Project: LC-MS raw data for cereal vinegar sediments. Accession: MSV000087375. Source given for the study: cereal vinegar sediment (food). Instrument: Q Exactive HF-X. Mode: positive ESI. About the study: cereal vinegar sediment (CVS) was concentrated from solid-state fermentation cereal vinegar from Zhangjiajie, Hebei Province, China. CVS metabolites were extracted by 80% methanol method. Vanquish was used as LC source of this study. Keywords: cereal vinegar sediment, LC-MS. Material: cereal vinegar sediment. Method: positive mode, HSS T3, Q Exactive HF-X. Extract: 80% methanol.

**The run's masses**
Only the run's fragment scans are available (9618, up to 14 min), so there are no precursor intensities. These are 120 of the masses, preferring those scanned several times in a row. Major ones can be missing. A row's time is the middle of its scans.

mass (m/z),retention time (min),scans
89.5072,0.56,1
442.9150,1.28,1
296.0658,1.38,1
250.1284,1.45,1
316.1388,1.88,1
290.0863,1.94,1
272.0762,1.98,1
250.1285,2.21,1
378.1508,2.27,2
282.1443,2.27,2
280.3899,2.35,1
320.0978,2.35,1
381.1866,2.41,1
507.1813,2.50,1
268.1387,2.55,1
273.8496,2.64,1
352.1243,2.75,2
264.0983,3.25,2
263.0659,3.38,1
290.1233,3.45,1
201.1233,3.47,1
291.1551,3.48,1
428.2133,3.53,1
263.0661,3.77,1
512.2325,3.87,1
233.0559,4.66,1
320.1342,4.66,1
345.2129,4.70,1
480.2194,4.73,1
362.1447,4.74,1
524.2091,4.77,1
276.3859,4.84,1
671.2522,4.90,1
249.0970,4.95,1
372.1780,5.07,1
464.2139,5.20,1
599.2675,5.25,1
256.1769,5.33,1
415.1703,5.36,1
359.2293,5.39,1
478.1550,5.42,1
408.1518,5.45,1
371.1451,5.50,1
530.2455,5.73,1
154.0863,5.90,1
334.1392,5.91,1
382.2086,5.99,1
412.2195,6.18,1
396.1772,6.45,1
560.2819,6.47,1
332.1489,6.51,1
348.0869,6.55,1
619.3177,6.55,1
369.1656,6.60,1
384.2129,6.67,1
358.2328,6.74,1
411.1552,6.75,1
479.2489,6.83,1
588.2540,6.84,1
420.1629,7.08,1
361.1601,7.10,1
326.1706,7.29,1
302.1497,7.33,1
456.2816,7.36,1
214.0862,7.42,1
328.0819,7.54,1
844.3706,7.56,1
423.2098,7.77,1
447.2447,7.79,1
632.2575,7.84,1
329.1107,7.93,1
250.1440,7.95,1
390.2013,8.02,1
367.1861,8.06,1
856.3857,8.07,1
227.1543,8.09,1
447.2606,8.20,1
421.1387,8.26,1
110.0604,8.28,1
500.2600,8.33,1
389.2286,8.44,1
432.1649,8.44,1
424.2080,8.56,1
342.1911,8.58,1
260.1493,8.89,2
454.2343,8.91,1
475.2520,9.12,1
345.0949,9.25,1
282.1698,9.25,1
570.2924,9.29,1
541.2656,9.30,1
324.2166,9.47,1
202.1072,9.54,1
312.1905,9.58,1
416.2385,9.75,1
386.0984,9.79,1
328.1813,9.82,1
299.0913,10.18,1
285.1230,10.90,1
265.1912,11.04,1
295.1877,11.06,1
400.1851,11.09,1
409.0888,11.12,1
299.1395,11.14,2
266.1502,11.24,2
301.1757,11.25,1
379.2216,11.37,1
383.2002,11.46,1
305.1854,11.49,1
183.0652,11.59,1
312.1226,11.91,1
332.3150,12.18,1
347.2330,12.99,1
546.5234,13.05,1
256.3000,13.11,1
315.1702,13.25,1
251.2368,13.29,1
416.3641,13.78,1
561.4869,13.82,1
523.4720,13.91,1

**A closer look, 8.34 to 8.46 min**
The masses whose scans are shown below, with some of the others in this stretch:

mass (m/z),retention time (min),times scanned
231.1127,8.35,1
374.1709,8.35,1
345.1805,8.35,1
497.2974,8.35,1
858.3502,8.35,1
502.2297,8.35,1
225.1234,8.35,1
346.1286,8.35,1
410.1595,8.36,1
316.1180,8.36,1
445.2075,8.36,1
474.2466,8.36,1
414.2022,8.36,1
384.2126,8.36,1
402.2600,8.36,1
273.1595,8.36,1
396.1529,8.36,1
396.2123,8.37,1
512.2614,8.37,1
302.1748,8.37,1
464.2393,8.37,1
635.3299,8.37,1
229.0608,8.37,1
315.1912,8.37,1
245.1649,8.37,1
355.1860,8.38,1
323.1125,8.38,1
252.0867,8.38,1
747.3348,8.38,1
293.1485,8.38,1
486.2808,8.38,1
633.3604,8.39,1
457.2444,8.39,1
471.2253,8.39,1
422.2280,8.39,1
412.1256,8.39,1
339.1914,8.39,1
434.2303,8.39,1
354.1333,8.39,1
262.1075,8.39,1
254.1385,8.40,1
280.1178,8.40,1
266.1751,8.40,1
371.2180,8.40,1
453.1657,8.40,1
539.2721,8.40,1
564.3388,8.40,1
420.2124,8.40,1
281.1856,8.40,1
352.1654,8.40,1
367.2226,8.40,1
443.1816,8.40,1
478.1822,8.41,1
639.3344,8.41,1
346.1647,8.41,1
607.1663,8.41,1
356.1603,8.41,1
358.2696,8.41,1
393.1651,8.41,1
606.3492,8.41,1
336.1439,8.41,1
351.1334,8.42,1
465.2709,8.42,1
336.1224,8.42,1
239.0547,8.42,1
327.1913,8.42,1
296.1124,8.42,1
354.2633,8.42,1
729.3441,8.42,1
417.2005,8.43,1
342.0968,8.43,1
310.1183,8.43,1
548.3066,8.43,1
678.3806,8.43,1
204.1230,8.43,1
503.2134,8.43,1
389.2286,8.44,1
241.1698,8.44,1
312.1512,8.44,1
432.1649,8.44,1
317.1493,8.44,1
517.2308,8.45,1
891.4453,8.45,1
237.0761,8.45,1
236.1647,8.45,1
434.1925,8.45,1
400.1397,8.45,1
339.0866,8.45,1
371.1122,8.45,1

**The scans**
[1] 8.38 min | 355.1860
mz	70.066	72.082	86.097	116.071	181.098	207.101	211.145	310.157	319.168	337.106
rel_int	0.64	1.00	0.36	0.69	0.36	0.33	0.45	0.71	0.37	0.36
Likely formula C17H26N2O6 ([M+H]+, ion C17H27N2O6+).
Assigned peaks:
- 211.145 C11H19N2O2+
- 181.098 C9H13N2O2+
- 116.071 C5H10NO2+
- 86.097 C5H12N+
- 72.082 C4H10N+
- 70.066 C4H8N+

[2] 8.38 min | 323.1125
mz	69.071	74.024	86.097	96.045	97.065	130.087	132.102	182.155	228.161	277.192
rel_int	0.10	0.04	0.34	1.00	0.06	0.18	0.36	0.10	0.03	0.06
Low-mass fragments fit 132.102 C6H14NO2+, 130.087 C6H12NO2+, 97.065 C6H9O+, 96.045 C5H6NO+, 86.097 C5H12N+, 69.071 C5H9+. Possible markers: 86.097 (leucine or isoleucine immonium). No confident formula. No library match.

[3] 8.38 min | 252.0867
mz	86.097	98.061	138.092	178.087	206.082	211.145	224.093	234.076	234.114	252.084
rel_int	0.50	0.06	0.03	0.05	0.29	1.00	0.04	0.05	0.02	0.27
Ion formula C12H14NO5+; adduct and structure open. This ion alone may not settle the call.

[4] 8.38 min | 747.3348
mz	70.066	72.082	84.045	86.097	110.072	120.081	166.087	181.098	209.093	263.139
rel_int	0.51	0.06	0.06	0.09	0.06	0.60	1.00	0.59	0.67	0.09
Best ion formula, uncertain: C38H47N6O10+.
Assigned peaks:
- 263.139 C14H19N2O3+
- 209.093 C10H13N2O3+
- 181.098 C9H13N2O2+
- 166.087 C9H12NO2+
- 120.081 C8H10N+
- 110.072 C5H8N3+
- 86.097 C5H12N+
- 84.045 C4H6NO+
- 72.082 C4H10N+
- 70.066 C4H8N+
Ranked candidates for C19H23N3O5 [2M+H]+:
- O=C1CCC(C(=O)NC(Cc2ccccc2)C(=O)N2CCCC2C(=O)O)N1 (0.07)
- O=C1CCC(C(=O)N2CCCC2C(=O)NC(Cc2ccccc2)C(=O)O)N1 (in silico) (0.03)
- none of these (0.90)

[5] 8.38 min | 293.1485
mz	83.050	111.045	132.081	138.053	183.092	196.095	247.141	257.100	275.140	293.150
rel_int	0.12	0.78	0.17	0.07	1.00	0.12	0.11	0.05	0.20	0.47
Mass differences fit H2O to 275.140. Candidate ion formulas, none certain: C15H21N2O4+, score 0.81. Top candidate: [M+H]+ of C15H20N2O4. If C15H21N2O4+: fragment formulas: 275.140 C15H19N2O3+, 183.092 C12H11N2+, 132.081 C9H10N+, 111.045 C6H7O2+, 83.050 C5H7O+. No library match.

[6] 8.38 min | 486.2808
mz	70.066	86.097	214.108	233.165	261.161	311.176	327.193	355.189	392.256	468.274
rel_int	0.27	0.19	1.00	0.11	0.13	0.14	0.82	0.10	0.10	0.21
Likely formula C23H39N3O8 ([M+H]+, ion C23H40N3O8+). Class: Carboxylic acids and derivatives.
Assigned peaks:
- 468.274 C23H38N3O7+ loss of H2O
- 392.256 C21H34N3O4+ loss of C2H6O4
- 355.189 C17H27N2O6+
- 327.193 C16H27N2O5+
- 261.161 C15H21N2O2+
- 233.165 C14H21N2O+
- 214.108 C10H16NO4+
- 86.097 C5H12N+
- 70.066 C4H8N+

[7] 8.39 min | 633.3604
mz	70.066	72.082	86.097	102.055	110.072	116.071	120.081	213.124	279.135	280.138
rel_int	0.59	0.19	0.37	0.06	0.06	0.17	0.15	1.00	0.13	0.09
Best ion formula, uncertain: C31H49N6O8+. The call may need more than this one scan.
Assigned peaks:
- 279.135 C14H19N2O4+
- 213.124 C10H17N2O3+
- 120.081 C8H10N+
- 116.071 C5H10NO2+
- 110.072 C5H8N3+
- 102.055 C4H8NO2+
- 86.097 C5H12N+
- 72.082 C4H10N+
- 70.066 C4H8N+

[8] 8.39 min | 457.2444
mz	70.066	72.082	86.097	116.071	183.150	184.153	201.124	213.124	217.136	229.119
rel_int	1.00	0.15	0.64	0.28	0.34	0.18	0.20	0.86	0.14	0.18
Likely formula C24H32N4O5 ([M+H]+, ion C24H33N4O5+). Class: Polypeptides.
Assigned peaks:
- 229.119 C10H17N2O4+
- 213.124 C10H17N2O3+
- 201.124 C9H17N2O3+
- 183.150 C10H19N2O+
- 116.071 C5H10NO2+
- 86.097 C5H12N+
- 72.082 C4H10N+
- 70.066 C4H8N+
Ranked candidates for C24H32N4O5 [M+H]+:
- O=C(NC(Cc1ccccc1)C(=O)N1CCCC1C(=O)N1CCCC1C(=O)O)C1CCCN1 (in silico) (0.11)
- NC(Cc1ccccc1)C(=O)N1CCCC1C(=O)N1CCCC1C(=O)N1CCCC1C(=O)O (in silico) (0.06)
- none of these (0.83)

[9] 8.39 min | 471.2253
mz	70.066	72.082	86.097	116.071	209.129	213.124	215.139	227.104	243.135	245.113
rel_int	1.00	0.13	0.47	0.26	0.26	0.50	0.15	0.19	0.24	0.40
Best ion formula, uncertain: C24H31N4O6+.
Assigned peaks:
- 243.135 C11H19N2O4+
- 227.104 C10H15N2O4+
- 215.139 C10H19N2O3+
- 213.124 C10H17N2O3+
- 209.129 C11H17N2O2+
- 116.071 C5H10NO2+
- 86.097 C5H12N+
- 72.082 C4H10N+
- 70.066 C4H8N+
Ranked candidates for C24H30N4O6 [M+H]+:
- O=C1CCC(C(=O)NC(Cc2ccccc2)C(=O)N2CCCC2C(=O)N2CCCC2C(=O)O)N1 (in silico) (0.13)
- none of these (0.87)

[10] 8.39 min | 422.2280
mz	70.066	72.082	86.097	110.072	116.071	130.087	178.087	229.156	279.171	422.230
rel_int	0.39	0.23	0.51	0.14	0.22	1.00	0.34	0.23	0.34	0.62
Best ion formula, uncertain: C21H32N3O6+. This scan alone may not settle the call.
Assigned peaks:
- 422.230 precursor
- 279.171 C15H23N2O3+
- 229.156 C11H21N2O3+
- 178.087 C10H12NO2+
- 130.087 C6H12NO2+
- 116.071 C5H10NO2+
- 110.072 C5H8N3+
- 86.097 C5H12N+
- 72.082 C4H10N+
- 70.066 C4H8N+

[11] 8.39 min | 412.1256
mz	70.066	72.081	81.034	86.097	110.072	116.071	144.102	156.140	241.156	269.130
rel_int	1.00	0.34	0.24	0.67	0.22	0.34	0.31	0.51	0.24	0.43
Low-mass fragments fit 144.102 C7H14NO2+, 116.071 C5H10NO2+, 110.072 C5H8N3+, 86.097 C5H12N+, 81.034 C5H5O+, 72.081 C4H10N+, 70.066 C4H8N+. Possible markers: 110.072 (histidine immonium), 86.097 (leucine or isoleucine immonium), 70.066 (proline immonium). No confident formula. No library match.

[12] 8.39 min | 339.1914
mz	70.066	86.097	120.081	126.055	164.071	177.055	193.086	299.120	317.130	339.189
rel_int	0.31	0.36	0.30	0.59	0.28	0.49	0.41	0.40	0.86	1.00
Low-mass fragments fit 126.055 C6H8NO2+, 120.081 C8H10N+, 86.097 C5H12N+, 70.066 C4H8N+. Possible markers: 120.081 (phenylalanine immonium), 86.097 (leucine or isoleucine immonium), 70.066 (proline immonium). No confident formula. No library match.

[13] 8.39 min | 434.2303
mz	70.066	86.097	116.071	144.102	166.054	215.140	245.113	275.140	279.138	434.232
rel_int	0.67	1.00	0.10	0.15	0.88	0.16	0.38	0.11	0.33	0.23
Best ion formula, uncertain: C22H32N3O6+. This scan alone may not settle the call.
Assigned peaks:
- 434.232 precursor
- 275.140 C15H19N2O3+
- 215.140 C10H19N2O3+
- 166.054 C11H6N2+•
- 144.102 C7H14NO2+
- 116.071 C5H10NO2+
- 86.097 C5H12N+
- 70.066 C4H8N+

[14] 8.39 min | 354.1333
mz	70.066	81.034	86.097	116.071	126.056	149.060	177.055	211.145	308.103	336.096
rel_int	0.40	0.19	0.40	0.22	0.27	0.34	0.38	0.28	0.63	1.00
Best ion formula, uncertain: C20H20NO5+. This ion alone may not settle the call.

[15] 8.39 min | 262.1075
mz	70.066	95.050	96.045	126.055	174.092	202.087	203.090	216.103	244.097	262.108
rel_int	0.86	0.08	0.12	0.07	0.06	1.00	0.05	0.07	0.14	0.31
Ion formula C14H16NO4+; adduct and structure open.
Assigned peaks:
- 262.108 precursor
- 244.097 C14H14NO3+ loss of H2O
- 216.103 C13H14NO2+ loss of CH2O2
- 202.087 C12H12NO2+ loss of C2H4O2
- 174.092 C11H12NO+ loss of C3H4O3
- 126.055 C6H8NO2+
- 96.045 C5H6NO+
- 95.050 C6H7O+
- 70.066 C4H8N+

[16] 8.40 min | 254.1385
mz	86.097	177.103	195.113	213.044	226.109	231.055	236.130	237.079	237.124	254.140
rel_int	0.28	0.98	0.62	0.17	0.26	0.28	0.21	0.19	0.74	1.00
Likely formula C13H19NO4 ([M+H]+, ion C13H20NO4+). Much of the strong signal is not assigned to this ion.

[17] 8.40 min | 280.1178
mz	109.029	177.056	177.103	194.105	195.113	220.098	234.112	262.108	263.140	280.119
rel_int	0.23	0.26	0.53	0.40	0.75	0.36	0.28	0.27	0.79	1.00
Best ion formula, uncertain: C14H18NO5+.

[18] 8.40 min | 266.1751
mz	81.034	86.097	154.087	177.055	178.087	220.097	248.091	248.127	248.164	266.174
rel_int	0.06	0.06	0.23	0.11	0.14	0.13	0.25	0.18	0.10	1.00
Low-mass fragments fit 154.087 C8H12NO2+, 86.097 C5H12N+, 81.034 C5H5O+. Possible markers: 86.097 (leucine or isoleucine immonium). No confident formula. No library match.

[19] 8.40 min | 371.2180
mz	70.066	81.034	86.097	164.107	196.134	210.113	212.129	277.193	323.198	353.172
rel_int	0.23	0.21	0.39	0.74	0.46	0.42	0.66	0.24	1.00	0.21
Likely formula C18H30N2O6 ([M+H]+, ion C18H31N2O6+).
Assigned peaks:
- 323.198 C17H27N2O4+ loss of CH4O2
- 277.193 C16H25N2O2+ loss of C2H6O4
- 212.129 C11H18NO3+
- 210.113 C11H16NO3+
- 196.134 C11H18NO2+
- 164.107 C10H14NO+
- 86.097 C5H12N+
- 81.034 C5H5O+
- 70.066 C4H8N+

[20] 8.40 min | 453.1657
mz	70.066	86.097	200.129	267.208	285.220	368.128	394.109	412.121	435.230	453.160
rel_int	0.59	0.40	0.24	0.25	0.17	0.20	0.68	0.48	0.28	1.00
Low-mass fragments fit 86.097 C5H12N+, 70.066 C4H8N+. Possible markers: 86.097 (leucine or isoleucine immonium), 70.066 (proline immonium). No confident formula. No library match.

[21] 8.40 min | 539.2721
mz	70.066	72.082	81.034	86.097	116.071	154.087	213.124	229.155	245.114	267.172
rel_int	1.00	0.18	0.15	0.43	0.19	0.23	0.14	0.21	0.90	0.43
Low-mass fragments fit 154.087 C8H12NO2+, 116.071 C5H10NO2+, 86.097 C5H12N+, 81.034 C5H5O+, 72.082 C4H10N+, 70.066 C4H8N+. Possible markers: 86.097 (leucine or isoleucine immonium), 70.066 (proline immonium). No confident formula. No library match.

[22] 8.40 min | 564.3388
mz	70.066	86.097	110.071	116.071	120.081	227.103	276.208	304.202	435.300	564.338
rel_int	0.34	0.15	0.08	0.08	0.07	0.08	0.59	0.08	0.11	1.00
Mass differences fit C5H7NO3 to 435.300. Low-mass fragments fit 120.081 C8H10N+, 116.071 C5H10NO2+, 110.071 C5H8N3+, 86.097 C5H12N+, 70.066 C4H8N+. Possible markers: 86.097 (leucine or isoleucine immonium), 70.066 (proline immonium). Candidate ion formulas, none certain: C28H46N5O7+, score 0.14. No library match.

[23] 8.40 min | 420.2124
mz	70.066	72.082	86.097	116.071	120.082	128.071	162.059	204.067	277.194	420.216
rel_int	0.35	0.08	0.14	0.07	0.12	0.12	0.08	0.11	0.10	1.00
Best ion formula, uncertain: C21H30N3O6+. This ion alone may not settle the call.
Assigned peaks:
- 420.216 precursor
- 204.067 C11H10NO3+
- 128.071 C6H10NO2+
- 120.082 C8H10N+
- 116.071 C5H10NO2+
- 86.097 C5H12N+
- 72.082 C4H10N+
- 70.066 C4H8N+

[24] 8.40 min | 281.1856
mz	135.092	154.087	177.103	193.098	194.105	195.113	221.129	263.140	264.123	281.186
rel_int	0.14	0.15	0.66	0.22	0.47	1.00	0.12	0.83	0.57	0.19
Low-mass fragments fit 154.087 C8H12NO2+, 135.092 C8H11N2+. No confident formula. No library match.

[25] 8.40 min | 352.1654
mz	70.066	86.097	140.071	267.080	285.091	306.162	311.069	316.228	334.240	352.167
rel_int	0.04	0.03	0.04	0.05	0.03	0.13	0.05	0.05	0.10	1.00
Likely formula C20H21N3O3 ([M+H]+, ion C20H22N3O3+).

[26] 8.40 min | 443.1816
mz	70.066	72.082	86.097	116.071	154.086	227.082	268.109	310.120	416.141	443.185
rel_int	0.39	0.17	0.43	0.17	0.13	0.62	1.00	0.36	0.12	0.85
Low-mass fragments fit 116.071 C5H10NO2+, 86.097 C5H12N+, 72.082 C4H10N+, 70.066 C4H8N+. Possible markers: 86.097 (leucine or isoleucine immonium), 70.066 (proline immonium). No confident formula. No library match.

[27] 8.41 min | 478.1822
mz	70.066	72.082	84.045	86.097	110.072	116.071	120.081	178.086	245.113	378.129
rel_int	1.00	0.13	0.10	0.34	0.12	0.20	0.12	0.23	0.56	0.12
Low-mass fragments fit 120.081 C8H10N+, 116.071 C5H10NO2+, 110.072 C5H8N3+, 86.097 C5H12N+, 84.045 C4H6NO+, 72.082 C4H10N+, 70.066 C4H8N+. Possible markers: 86.097 (leucine or isoleucine immonium), 70.066 (proline immonium). No confident formula. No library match.

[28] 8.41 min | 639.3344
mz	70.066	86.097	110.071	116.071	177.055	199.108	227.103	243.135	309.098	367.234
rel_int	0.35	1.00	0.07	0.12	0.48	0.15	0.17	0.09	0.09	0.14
Low-mass fragments fit 116.071 C5H10NO2+, 110.071 C5H8N3+, 86.097 C5H12N+, 70.066 C4H8N+. Possible markers: 86.097 (leucine or isoleucine immonium), 70.066 (proline immonium). No confident formula. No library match.

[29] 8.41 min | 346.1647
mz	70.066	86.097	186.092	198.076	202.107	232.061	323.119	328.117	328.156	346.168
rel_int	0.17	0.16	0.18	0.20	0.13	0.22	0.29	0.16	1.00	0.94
Likely formula C19H23NO5 ([M+H]+, ion C19H24NO5+).
Assigned peaks:
- 346.168 precursor
- 328.156 C19H22NO4+ loss of H2O
- 232.061 C12H10NO4+
- 202.107 C9H16NO4+
- 198.076 C9H12NO4+
- 186.092 C12H12NO+
- 86.097 C5H12N+
- 70.066 C4H8N+

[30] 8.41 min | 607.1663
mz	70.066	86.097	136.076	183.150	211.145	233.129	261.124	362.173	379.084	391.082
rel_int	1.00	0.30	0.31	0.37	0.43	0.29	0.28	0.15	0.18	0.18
Low-mass fragments fit 136.076 C8H10NO+, 86.097 C5H12N+, 70.066 C4H8N+. Possible markers: 136.076 (tyrosine immonium), 86.097 (leucine or isoleucine immonium), 70.066 (proline immonium). No confident formula. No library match.

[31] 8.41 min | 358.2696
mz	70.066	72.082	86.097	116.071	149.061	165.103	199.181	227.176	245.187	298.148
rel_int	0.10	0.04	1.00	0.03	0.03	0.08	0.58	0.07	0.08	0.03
Likely formula C18H35N3O4 ([M+H]+, ion C18H36N3O4+).
Assigned peaks:
- 245.187 C12H25N2O3+
- 227.176 C12H23N2O2+
- 199.181 C11H23N2O+
- 165.103 C9H13N2O+
- 86.097 C5H12N+
- 70.066 C4H8N+
Ranked candidates for C18H35N3O4 [M+H]+:
- Leu-leu-leu, CC(C)CC(N)C(=O)NC(CC(C)C)C(=O)NC(CC(C)C)C(=O)O (0.15)
- Ile-Ile-Ile, CCC(C)C(N)C(=O)NC(C(=O)NC(C(=O)O)C(C)CC)C(C)CC (0.04)
- none of these (0.81)

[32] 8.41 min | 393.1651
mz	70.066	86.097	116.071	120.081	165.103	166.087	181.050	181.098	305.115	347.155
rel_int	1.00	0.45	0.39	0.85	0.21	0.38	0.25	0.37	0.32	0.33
Best ion formula, uncertain: C19H25N2O7+.
Assigned peaks:
- 305.115 C15H17N2O5+ loss of C4H8O2
- 181.098 C9H13N2O2+
- 181.050 C9H9O4+
- 166.087 C9H12NO2+
- 165.103 C9H13N2O+
- 120.081 C8H10N+
- 116.071 C5H10NO2+
- 86.097 C5H12N+
- 70.066 C4H8N+

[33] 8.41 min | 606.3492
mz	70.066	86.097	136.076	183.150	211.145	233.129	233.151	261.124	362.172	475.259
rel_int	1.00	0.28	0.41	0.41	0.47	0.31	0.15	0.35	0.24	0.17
Likely formula C30H47N5O8 ([M+H]+, ion C30H48N5O8+). Class: Polypeptides.
Assigned peaks:
- 362.172 C18H24N3O5+
- 261.124 C14H17N2O3+
- 233.151 C10H21N2O4+
- 211.145 C11H19N2O2+
- 183.150 C10H19N2O+
- 136.076 C8H10NO+
- 86.097 C5H12N+
- 70.066 C4H8N+

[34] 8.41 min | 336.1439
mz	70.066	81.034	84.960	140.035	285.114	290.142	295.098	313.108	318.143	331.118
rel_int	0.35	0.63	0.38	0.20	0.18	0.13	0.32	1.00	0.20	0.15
Reads as metal adduct ion.

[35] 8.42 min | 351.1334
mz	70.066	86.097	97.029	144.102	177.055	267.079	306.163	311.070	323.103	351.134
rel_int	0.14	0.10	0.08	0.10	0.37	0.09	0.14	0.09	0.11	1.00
Best ion formula, uncertain: C20H19N2O4+.
Assigned peaks:
- 351.134 precursor
- 323.103 C18H15N2O4+ loss of C2H4
- 267.079 C15H11N2O3+ loss of C5H8O
- 177.055 C10H9O3+
- 97.029 C5H5O2+
- 70.066 C4H8N+

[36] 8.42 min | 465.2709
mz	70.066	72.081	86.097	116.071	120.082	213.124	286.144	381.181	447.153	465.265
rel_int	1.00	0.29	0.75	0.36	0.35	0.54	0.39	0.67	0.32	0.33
Low-mass fragments fit 120.082 C8H10N+, 116.071 C5H10NO2+, 86.097 C5H12N+, 72.081 C4H10N+, 70.066 C4H8N+. Possible markers: 120.082 (phenylalanine immonium), 86.097 (leucine or isoleucine immonium), 70.066 (proline immonium). No confident formula. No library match.

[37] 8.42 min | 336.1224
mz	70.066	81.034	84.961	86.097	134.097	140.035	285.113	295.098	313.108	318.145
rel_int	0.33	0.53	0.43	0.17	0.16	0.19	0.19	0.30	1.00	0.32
Low-mass fragments fit 140.035 C6H6NO3+, 134.097 C9H12N+, 86.097 C5H12N+, 81.034 C5H5O+, 70.066 C4H8N+. Possible markers: 86.097 (leucine or isoleucine immonium), 70.066 (proline immonium). No confident formula. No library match.

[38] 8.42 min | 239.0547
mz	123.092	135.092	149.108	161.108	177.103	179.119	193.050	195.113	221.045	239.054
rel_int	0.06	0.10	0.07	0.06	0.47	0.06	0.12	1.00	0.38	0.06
Likely formula C11H10O6 ([M+H]+, ion C11H11O6+). Much of the strong signal is not assigned to this ion.

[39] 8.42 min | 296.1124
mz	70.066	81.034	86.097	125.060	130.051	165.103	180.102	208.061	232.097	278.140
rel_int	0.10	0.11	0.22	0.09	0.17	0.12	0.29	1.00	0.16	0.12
Likely formula C14H17NO6 ([M+H]+, ion C14H18NO6+).
Assigned peaks:
- 232.097 C13H14NO3+ loss of CH2O2 + H2O
- 208.061 C10H10NO4+ loss of C4H8O2
- 180.102 C10H14NO2+
- 130.051 C5H8NO3+
- 125.060 C7H9O2+
- 86.097 C5H12N+
- 81.034 C5H5O+
- 70.066 C4H8N+

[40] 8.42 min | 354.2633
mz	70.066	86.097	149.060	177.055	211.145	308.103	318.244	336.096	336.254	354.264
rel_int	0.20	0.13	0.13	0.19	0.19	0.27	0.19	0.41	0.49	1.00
Best ion formula, uncertain: C20H36NO4+.
Assigned peaks:
- 354.264 precursor
- 336.254 C20H34NO3+ loss of H2O
- 318.244 C20H32NO2+ loss of 2 H2O
- 177.055 C10H9O3+
- 149.060 C9H9O2+
- 86.097 C5H12N+
- 70.066 C4H8N+

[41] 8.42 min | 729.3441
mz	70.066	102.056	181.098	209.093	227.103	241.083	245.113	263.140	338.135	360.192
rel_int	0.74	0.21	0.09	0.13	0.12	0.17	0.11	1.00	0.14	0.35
Low-mass fragments fit 102.056 C4H8NO2+, 70.066 C4H8N+. Possible markers: 70.066 (proline immonium). No confident formula. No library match.

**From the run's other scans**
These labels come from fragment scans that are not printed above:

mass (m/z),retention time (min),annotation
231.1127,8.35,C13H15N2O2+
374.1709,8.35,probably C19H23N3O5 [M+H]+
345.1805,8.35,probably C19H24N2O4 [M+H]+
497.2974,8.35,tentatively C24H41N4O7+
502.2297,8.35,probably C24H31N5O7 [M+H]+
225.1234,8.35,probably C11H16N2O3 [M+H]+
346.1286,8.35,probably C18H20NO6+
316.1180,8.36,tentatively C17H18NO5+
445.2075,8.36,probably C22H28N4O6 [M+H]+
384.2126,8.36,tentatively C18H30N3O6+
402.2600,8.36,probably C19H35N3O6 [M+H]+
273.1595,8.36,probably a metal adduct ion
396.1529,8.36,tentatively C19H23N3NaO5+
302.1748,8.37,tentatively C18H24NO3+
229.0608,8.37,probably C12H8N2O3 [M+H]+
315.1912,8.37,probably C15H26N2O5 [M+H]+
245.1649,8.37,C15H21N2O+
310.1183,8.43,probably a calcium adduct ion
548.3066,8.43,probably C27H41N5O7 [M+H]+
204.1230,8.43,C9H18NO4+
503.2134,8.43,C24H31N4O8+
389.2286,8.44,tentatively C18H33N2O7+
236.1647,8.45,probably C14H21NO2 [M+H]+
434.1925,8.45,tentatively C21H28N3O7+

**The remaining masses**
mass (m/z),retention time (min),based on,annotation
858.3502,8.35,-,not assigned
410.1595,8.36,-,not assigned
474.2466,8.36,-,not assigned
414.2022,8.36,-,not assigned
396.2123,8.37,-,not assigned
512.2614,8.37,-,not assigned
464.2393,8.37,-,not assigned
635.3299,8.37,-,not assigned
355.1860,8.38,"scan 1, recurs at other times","probably C17H26N2O6 [M+H]+ (perhaps background, or a peak's tail)"
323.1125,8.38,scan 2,not assigned
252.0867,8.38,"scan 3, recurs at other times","probably C12H14NO5+ (perhaps background, or a peak's tail)"
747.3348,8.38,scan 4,tentatively C38H47N6O10+
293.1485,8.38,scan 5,not assigned
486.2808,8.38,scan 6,probably C23H39N3O8 [M+H]+
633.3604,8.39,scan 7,tentatively C31H49N6O8+
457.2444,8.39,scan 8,probably C24H32N4O5 [M+H]+
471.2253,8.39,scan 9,tentatively C24H31N4O6+
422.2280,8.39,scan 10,tentatively C21H32N3O6+
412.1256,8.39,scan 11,not assigned
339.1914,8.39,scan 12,not assigned
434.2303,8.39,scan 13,tentatively C22H32N3O6+
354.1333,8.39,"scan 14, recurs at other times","tentatively C20H20NO5+ (perhaps background, or a peak's tail)"
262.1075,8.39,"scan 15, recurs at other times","C14H16NO4+ (perhaps background, or a peak's tail)"
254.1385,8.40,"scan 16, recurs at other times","probably C13H19NO4 [M+H]+ (the spectrum may be mixed) (perhaps background, or a peak's tail)"
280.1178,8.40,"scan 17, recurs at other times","tentatively C14H18NO5+ (perhaps background, or a peak's tail)"
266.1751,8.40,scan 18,not assigned
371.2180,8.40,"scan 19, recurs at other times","probably C18H30N2O6 [M+H]+ (perhaps background, or a peak's tail)"
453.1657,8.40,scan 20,not assigned
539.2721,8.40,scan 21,not assigned
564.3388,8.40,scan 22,not assigned
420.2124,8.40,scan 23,tentatively C21H30N3O6+
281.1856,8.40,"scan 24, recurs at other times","not assigned (perhaps background, or a peak's tail)"
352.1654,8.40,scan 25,probably C20H21N3O3 [M+H]+
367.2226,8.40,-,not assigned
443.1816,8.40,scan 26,not assigned
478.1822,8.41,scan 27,not assigned
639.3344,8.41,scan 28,not assigned
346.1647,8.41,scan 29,probably C19H23NO5 [M+H]+
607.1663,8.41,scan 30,not assigned
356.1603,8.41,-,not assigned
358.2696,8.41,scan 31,probably C18H35N3O4 [M+H]+
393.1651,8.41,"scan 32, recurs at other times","tentatively C19H25N2O7+ (perhaps background, or a peak's tail)"
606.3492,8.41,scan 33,probably C30H47N5O8 [M+H]+
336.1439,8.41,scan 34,probably a metal adduct ion
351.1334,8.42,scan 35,tentatively C20H19N2O4+
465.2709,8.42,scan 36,not assigned
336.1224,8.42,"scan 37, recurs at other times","not assigned (perhaps background, or a peak's tail)"
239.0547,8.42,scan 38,probably C11H10O6 [M+H]+ (the spectrum may be mixed)
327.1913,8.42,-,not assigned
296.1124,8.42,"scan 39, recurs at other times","probably C14H17NO6 [M+H]+ (perhaps background, or a peak's tail)"
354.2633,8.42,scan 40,tentatively C20H36NO4+
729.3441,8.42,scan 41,not assigned
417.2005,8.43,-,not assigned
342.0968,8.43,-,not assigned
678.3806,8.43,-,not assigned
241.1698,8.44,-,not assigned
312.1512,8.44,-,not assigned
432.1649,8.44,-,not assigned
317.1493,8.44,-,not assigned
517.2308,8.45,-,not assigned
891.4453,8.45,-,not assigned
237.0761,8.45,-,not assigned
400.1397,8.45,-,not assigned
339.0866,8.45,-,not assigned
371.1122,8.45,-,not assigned